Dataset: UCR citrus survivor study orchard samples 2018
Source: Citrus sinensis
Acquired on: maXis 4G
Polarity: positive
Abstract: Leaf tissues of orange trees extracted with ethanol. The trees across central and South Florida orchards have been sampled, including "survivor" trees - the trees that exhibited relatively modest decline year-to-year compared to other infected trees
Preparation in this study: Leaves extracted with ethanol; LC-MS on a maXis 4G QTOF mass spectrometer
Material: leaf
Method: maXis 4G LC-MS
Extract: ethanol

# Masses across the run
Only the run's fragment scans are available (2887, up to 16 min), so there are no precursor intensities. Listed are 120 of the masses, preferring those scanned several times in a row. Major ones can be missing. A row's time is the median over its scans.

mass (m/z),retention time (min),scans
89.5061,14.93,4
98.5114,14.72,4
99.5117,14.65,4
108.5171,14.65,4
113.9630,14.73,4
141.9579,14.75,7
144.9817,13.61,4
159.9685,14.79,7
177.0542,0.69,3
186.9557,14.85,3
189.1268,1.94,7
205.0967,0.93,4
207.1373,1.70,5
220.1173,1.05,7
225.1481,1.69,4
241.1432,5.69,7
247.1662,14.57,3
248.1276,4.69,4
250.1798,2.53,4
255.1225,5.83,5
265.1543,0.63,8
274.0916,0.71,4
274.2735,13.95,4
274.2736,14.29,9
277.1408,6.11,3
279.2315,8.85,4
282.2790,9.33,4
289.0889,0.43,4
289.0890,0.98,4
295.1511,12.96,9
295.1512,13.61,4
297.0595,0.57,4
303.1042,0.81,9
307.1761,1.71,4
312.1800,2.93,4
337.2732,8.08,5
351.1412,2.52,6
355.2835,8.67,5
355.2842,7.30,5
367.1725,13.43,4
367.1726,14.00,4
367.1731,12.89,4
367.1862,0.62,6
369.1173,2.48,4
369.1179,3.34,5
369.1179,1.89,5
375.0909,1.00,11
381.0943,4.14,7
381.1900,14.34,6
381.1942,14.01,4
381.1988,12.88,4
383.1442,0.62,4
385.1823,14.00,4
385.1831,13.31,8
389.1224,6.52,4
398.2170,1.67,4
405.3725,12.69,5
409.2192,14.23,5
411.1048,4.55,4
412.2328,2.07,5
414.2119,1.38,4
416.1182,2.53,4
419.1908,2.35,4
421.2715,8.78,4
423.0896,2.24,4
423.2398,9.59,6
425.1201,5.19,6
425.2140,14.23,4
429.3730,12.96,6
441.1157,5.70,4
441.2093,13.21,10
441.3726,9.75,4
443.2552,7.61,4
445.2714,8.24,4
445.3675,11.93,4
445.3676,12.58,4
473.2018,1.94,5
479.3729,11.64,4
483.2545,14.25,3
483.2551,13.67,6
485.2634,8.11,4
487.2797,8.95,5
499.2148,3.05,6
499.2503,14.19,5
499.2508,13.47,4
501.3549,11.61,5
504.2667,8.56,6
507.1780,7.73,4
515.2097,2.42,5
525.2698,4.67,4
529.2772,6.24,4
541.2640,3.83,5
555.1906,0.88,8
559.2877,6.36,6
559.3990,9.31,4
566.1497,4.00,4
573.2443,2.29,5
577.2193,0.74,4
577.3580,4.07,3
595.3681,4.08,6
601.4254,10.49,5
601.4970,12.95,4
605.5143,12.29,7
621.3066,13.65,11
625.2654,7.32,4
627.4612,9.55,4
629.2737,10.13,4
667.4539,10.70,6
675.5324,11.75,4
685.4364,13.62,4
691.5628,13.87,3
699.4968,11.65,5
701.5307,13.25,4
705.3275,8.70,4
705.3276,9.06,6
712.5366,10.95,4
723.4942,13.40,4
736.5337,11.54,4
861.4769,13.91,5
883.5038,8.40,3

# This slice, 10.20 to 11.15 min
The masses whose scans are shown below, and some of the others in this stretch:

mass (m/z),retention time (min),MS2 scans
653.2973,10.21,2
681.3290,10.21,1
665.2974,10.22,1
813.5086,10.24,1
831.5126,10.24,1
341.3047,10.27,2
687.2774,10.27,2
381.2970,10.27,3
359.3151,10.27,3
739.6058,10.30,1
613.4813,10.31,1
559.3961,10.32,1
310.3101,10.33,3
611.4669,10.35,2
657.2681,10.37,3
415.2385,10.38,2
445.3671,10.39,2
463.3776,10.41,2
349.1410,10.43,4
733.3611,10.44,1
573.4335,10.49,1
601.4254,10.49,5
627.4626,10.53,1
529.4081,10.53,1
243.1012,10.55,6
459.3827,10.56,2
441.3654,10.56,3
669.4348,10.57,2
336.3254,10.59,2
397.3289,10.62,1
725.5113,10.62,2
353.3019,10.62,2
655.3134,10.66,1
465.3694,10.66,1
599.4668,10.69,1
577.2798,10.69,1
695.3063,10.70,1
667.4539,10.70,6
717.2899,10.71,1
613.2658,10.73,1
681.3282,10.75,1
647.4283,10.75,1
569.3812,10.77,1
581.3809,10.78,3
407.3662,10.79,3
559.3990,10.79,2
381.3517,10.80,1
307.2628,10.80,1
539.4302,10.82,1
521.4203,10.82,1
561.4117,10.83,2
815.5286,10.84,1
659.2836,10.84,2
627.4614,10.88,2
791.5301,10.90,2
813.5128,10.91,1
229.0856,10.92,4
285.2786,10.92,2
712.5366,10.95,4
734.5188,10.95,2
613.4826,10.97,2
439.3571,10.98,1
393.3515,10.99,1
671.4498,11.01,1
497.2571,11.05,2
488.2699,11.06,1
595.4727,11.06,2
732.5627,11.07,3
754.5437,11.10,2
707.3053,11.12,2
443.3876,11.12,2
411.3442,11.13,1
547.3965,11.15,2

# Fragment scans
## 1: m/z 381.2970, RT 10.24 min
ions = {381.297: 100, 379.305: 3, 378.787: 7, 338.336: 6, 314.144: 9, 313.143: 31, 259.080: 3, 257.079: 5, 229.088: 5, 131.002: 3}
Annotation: Composition C21H42NaO4+; not identified further. Another ion of the same compound would help confirm this.

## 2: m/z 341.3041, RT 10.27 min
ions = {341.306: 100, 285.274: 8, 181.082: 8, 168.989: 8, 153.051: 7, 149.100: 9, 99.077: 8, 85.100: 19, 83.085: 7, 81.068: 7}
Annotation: Low-mass fragments fit 85.100 C6H13+, 83.085 C6H11+.

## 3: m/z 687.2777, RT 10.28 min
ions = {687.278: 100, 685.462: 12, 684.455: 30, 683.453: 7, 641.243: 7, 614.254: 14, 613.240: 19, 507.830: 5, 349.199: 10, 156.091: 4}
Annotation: Ion formula probably C38H40N4NaO7+. Another ion of the same compound would help confirm this.

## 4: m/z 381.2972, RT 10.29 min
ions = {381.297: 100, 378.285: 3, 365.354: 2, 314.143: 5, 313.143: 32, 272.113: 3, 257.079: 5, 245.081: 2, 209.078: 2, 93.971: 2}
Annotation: Composition C21H42NaO4+; not identified further. Another ion of the same compound would help confirm this.

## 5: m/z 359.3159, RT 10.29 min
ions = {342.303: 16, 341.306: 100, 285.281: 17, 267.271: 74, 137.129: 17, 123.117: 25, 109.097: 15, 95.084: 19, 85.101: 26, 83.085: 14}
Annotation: C21H43O4+; most likely C21H42O4 as [M+H]+. No structure assigned.

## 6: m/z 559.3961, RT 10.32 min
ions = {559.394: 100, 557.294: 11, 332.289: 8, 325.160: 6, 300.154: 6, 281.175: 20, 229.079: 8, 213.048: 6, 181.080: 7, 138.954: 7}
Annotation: No confident match or formula.

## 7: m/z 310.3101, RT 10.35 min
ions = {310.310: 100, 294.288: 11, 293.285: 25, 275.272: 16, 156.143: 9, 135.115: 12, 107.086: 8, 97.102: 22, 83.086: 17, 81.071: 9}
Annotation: Composition C20H40NO+; not identified further. This scan alone may not settle the call.

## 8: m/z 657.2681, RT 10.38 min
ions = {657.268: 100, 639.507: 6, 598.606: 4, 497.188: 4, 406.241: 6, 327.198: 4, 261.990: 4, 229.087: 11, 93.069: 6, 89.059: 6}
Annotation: C37H38N4NaO6+; most likely C37H38N4O6 as [M+Na]+. No structure assigned. Another ion of the same compound would help confirm this.
Assigned peaks:
- 93.069 C7H9+
- 229.087 C17H11N+•
- 657.268 C37H38N4NaO6+ precursor

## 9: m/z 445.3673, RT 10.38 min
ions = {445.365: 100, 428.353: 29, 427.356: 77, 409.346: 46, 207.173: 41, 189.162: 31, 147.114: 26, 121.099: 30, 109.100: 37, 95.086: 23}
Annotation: C29H49O3+; most likely C29H48O3 as [M+H]+. No structure assigned.
Assigned peaks:
- 109.100 C8H13+
- 189.162 C14H21+
- 207.173 C14H23O+
- 409.346 C29H45O+ (2 H2O lost)
- 427.356 C29H47O2+ (H2O lost)
- 445.365 C29H49O3+ precursor

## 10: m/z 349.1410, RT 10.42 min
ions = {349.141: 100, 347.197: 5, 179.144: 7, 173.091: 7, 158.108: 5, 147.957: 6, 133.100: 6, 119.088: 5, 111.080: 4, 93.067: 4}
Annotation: Ion formula probably C20H22NaO4+. This scan alone may not settle the call.

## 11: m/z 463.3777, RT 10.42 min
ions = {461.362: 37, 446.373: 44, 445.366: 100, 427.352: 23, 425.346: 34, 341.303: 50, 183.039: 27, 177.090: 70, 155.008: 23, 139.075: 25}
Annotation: Losses from the precursor: H2O to 445.366. Formula candidates: C29H51O4+ 0.95. Under C29H51O4+: assigned ions: 445.366 C29H49O3+, 341.303 C21H41O3+, 177.090 C11H13O2+, 139.075 C8H11O2+.

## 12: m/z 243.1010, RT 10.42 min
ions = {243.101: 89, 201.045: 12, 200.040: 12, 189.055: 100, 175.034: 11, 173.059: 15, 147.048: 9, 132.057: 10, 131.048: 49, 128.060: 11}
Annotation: C15H15O3+; most likely C15H14O3 as [M+H]+. No structure assigned.

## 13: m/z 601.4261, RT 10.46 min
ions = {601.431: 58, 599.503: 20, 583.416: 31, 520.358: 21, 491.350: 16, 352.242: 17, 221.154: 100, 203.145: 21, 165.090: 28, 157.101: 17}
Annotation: Losses from the precursor: H2O to 583.416. Low-mass fragments fit 157.101 C12H13+.

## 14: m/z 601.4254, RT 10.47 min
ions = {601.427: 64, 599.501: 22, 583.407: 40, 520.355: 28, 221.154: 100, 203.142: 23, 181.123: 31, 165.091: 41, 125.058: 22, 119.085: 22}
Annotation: Low-mass fragments fit 119.085 C9H11+.

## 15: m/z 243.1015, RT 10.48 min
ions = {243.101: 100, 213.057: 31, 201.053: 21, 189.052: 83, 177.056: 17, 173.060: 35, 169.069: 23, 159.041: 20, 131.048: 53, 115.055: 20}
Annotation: Composition C15H15O3+; not identified further.

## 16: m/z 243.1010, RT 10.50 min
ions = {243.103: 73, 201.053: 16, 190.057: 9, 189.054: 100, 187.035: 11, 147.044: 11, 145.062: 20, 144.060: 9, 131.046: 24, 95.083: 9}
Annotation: Losses from the precursor: C3H6 to 201.053. Formula candidates: C15H15O3+ 0.77. Under C15H15O3+: assigned product ions: 201.053 C12H9O3+, 189.054 C11H9O3+, 147.044 C9H7O2+.

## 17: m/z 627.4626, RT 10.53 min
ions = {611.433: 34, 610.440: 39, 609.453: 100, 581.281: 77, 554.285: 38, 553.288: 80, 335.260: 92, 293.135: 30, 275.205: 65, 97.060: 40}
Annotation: Ion formula probably C39H63O6+. This scan alone may not settle the call. Some main peaks are unassigned, so the spectrum may be mixed.

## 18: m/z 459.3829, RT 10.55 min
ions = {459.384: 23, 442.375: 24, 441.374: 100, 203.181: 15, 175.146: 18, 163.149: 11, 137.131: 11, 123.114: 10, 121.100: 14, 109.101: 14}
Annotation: C30H51O3+; most likely C30H50O3 as [M+H]+. No structure assigned.

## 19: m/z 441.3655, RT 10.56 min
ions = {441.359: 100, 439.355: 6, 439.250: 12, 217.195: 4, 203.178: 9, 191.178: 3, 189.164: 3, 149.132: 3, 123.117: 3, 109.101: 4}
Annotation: Low-mass fragments fit 149.132 C11H17+, 123.117 C9H15+, 109.101 C8H13+.

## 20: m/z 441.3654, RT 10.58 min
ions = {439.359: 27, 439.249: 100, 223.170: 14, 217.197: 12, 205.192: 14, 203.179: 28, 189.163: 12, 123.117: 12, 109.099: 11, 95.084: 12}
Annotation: Low-mass fragments fit 123.117 C9H15+.

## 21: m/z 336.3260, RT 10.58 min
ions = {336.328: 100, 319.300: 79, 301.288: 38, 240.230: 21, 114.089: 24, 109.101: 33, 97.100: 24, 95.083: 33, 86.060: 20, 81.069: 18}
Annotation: Losses from the precursor: NH3 to 319.300, H2O + NH3 to 301.288. Formula candidates: C22H42NO+ 0.89. If right, neutral C22H41NO, [M+H]+. Under C22H42NO+: assigned product ions: 319.300 C22H39O+, 301.288 C22H37+, 240.230 C15H30NO+, 109.101 C8H13+, 97.100 C7H13+, 86.060 C4H8NO+, 81.069 C6H9+.

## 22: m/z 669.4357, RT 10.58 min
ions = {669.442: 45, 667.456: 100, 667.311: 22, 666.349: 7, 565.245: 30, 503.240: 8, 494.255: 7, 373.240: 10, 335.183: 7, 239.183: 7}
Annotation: Ion formula probably C40H61O8+. This scan alone may not settle the call. Some main peaks are unassigned, so the spectrum may be mixed.

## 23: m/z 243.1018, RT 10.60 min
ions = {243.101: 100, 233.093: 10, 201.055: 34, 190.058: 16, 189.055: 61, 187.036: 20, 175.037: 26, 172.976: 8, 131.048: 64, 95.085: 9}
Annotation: Composition C15H15O3+; not identified further.

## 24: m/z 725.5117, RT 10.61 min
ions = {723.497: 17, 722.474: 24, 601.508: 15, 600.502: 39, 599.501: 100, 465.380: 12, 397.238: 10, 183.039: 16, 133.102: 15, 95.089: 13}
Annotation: C41H74O8P+; most likely C41H73O8P as [M+H]+. No structure assigned. Class: Glycerophospholipids.
Assigned peaks:
- 133.102 C10H13+
- 397.238 C25H33O4+
- 599.501 C39H67O4+
Possible structures for C41H73O8P [M+H]+ (probability):
- CCCCCC=CCC=CCCCCCCCC(=O)OCC(COP(=O)(O)OCC)OC(=O)CCCCCCCC=CCC=CCCCCC (0.18)
- CCCC=CCC=CCCCCCCCC(=O)OCC(COP(=O)(O)OCC)OC(=O)CCCCCCCCCC=CCC=CCCCCC (0.15)
- CCCCC=CCC=CCCCCCCCC(=O)OCC(COP(=O)(O)OCC)OC(=O)CCCCCCCC=CCC=CCCCCCC (0.08)
- CCCCCC=CCC=CCC=CCC=CCCCC(=O)OC(COC(=O)CCCCCCCCCCCCCCC)COP(=O)(O)OCC (0.05)
- CCCCC=CCCCCCCCC(=O)OCC(COP(=O)(O)OCC)OC(=O)CCCCCCCCC=CCC=CCC=CCCCCC (0.04)
- other (0.50)

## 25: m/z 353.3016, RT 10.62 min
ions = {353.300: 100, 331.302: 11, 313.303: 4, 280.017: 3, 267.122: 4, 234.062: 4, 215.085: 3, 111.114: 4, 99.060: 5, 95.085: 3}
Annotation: Low-mass fragments fit 95.085 C7H11+.

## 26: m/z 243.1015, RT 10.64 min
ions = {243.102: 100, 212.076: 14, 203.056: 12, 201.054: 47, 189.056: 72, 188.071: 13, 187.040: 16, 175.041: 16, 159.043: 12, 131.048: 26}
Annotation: Losses from the precursor: C3H6 to 201.054, C4H8 to 187.040.

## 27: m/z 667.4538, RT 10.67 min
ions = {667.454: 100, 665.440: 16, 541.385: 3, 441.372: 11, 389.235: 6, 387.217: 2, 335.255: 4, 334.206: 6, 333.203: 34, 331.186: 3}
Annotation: Ion formula probably C39H64NaO7+. This scan alone may not settle the call.
Assigned peaks:
- 331.186 C18H28NaO4+
- 387.217 C23H31O5+
- 441.372 C30H49O2+
- 667.454 C39H64NaO7+ precursor

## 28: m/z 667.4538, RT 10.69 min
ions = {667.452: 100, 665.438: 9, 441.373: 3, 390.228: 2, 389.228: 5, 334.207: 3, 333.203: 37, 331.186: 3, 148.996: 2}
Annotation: Ion formula probably C39H64NaO7+. This scan alone may not settle the call.
Assigned peaks:
- 331.186 C18H28NaO4+
- 441.373 C30H49O2+
- 667.452 C39H64NaO7+ precursor

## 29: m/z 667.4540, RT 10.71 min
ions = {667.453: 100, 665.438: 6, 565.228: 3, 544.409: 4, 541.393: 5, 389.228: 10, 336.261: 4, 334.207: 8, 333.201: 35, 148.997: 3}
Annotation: Ion formula probably C39H64NaO7+. This scan alone may not settle the call.
Assigned peaks:
- 333.201 C18H30NaO4+
- 667.453 C39H64NaO7+ precursor

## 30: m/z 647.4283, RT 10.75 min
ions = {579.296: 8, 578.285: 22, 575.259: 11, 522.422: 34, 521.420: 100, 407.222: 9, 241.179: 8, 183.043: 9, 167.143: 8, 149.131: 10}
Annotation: Ion formula probably C34H64O9P+. This scan alone may not settle the call.
Assigned peaks:
- 149.131 C11H17+
- 167.143 C11H19O+
- 183.043 C12H7O2+
- 241.179 C14H25O3+
- 521.420 C32H57O5+
Possible structures for C34H63O9P [M+H]+ (probability):
- CCCCCC=CCC=CCCCCCCCC(=O)OC(COC(=O)CCCCCCCCCCO)COP(=O)(O)OCC (in silico) (0.07)
- CCCCCC=CCC=CCCCCCCCC(=O)OCC(COP(=O)(O)OCC)OC(=O)CCCCCCCCCCO (in silico) (0.03)
- other (0.90)

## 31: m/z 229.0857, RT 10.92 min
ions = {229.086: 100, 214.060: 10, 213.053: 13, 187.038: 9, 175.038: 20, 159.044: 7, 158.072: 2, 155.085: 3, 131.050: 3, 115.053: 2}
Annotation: Composition C14H13O3+; not identified further.
Assigned peaks:
- 115.053 C9H7+
- 155.085 C12H11+ (C2H2O3 lost)
- 158.072 C11H10O+•
- 159.044 C10H7O2+ (C4H6O lost)
- 175.038 C10H7O3+ (C4H6 lost)
- 187.038 C11H7O3+ (C3H6 lost)
- 213.053 C13H9O3+ (CH4 lost)
- 214.060 C13H10O3+•
- 229.086 C14H13O3+ precursor

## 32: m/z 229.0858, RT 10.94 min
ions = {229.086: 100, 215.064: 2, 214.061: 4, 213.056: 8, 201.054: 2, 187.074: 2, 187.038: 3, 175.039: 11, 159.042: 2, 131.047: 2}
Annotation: C14H13O3+; most likely C14H12O3 as [M+H]+. No structure assigned.
Assigned peaks:
- 175.039 C10H7O3+ (C4H6 lost)
- 187.038 C11H7O3+ (C3H6 lost)
- 187.074 C12H11O2+ (C2H2O lost)
- 201.054 C12H9O3+ (C2H4 lost)
- 229.086 C14H13O3+ precursor
Possible structures for C14H12O3 [M+H]+ (probability):
- Seselin, CC1(C)C=Cc2c(ccc3ccc(=O)oc23)O1 (0.19)
- Xanthyletin, CC1(C)C=Cc2cc3ccc(=O)oc3cc2O1 (0.11)
- other (0.70)

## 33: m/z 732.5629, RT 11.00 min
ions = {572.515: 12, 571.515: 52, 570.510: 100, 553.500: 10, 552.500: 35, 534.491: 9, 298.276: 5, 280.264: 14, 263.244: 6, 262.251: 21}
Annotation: C40H78NO10+; most likely C40H77NO10 as [M+H]+. No structure assigned. Class: Sphingolipids.
Assigned peaks:
- 262.251 C18H32N+
- 570.510 C34H68NO5+

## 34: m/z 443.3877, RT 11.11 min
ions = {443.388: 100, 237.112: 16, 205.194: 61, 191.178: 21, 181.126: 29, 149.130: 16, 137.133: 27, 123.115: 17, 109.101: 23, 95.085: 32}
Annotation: Composition C30H51O2+; not identified further. Class: Prenol lipids.
Assigned peaks:
- 95.085 C7H11+
- 109.101 C8H13+
- 123.115 C9H15+
- 137.133 C10H17+
- 191.178 C14H23+
- 205.194 C15H25+
- 443.388 C30H51O2+ precursor

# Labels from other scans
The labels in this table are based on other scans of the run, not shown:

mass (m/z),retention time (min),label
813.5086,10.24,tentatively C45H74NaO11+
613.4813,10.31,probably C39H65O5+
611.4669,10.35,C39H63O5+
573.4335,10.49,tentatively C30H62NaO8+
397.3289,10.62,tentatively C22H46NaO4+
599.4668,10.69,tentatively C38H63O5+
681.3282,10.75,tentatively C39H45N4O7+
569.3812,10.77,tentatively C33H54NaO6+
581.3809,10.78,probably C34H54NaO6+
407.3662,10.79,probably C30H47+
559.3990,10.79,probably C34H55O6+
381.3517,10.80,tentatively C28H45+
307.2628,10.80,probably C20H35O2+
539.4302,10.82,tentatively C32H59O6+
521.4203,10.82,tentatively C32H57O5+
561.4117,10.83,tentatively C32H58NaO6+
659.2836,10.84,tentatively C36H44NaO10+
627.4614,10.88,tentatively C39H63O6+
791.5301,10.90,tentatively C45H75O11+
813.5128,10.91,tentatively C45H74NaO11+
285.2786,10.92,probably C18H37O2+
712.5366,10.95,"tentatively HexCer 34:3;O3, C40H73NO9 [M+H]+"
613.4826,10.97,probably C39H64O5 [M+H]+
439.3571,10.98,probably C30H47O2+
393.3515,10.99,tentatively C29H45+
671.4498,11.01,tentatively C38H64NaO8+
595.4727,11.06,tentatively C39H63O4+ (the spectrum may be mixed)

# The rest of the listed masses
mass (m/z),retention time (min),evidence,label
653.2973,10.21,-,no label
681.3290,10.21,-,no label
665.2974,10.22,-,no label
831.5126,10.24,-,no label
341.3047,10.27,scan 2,no label
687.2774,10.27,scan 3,tentatively C38H40N4NaO7+
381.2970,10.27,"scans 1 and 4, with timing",probably [M+Na]+ of the molecule that gives 359.3151 (C21H42O4)
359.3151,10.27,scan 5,probably C21H42O4 [M+H]+
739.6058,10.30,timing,probably [2M+Na]+ of the molecule that gives 359.3151 (C21H42O4)
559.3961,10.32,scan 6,no label
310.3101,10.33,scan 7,probably C20H40NO+
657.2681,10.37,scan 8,probably C37H38N4O6 [M+Na]+
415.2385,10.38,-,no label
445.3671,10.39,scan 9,probably C29H48O3 [M+H]+
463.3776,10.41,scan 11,no label
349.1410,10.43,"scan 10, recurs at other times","tentatively C20H22NaO4+ (perhaps background, or a peak's tail)"
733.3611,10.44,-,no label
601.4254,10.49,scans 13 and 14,no label
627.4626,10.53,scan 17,tentatively C39H63O6+ (the spectrum may be mixed)
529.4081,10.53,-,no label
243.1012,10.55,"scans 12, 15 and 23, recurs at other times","probably C15H14O3 [M+H]+ (perhaps background, or a peak's tail)"
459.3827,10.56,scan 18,probably C30H50O3 [M+H]+
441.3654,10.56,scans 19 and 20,no label
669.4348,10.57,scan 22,tentatively C40H61O8+ (the spectrum may be mixed)
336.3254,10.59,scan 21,no label
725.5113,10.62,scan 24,probably C41H73O8P [M+H]+
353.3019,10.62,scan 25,no label
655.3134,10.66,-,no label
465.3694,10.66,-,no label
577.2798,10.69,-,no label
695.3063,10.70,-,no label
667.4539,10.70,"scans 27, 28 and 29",tentatively C39H64NaO7+
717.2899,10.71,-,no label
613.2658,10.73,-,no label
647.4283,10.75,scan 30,tentatively C34H64O9P+
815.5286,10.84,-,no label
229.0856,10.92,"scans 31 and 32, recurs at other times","probably C14H12O3 [M+H]+ (perhaps background, or a peak's tail)"
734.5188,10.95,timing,probably [M+Na]+ of the molecule that gives 712.5366 (tentatively HexCer 34:3;O3)
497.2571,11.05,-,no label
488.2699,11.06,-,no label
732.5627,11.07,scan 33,probably C40H77NO10 [M+H]+
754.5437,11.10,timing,probably [M+Na]+ of the molecule that gives 732.5627 (C40H77NO10)
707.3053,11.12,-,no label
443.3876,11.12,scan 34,C30H51O2+
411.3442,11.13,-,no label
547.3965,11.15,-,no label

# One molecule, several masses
- At 10.27 min, 3 masses probably come from one molecule, C21H42O4: 359.3151 [M+H]+, 381.2970 [M+Na]+ and 739.6058 [2M+Na]+.
- At 10.95 min, 2 masses probably come from one molecule, tentatively HexCer 34:3;O3 (C40H73NO9): 712.5366 [M+H]+ and 734.5188 [M+Na]+.
- At 11.07 min, 2 masses probably come from one molecule, C40H77NO10: 732.5627 [M+H]+ and 754.5437 [M+Na]+.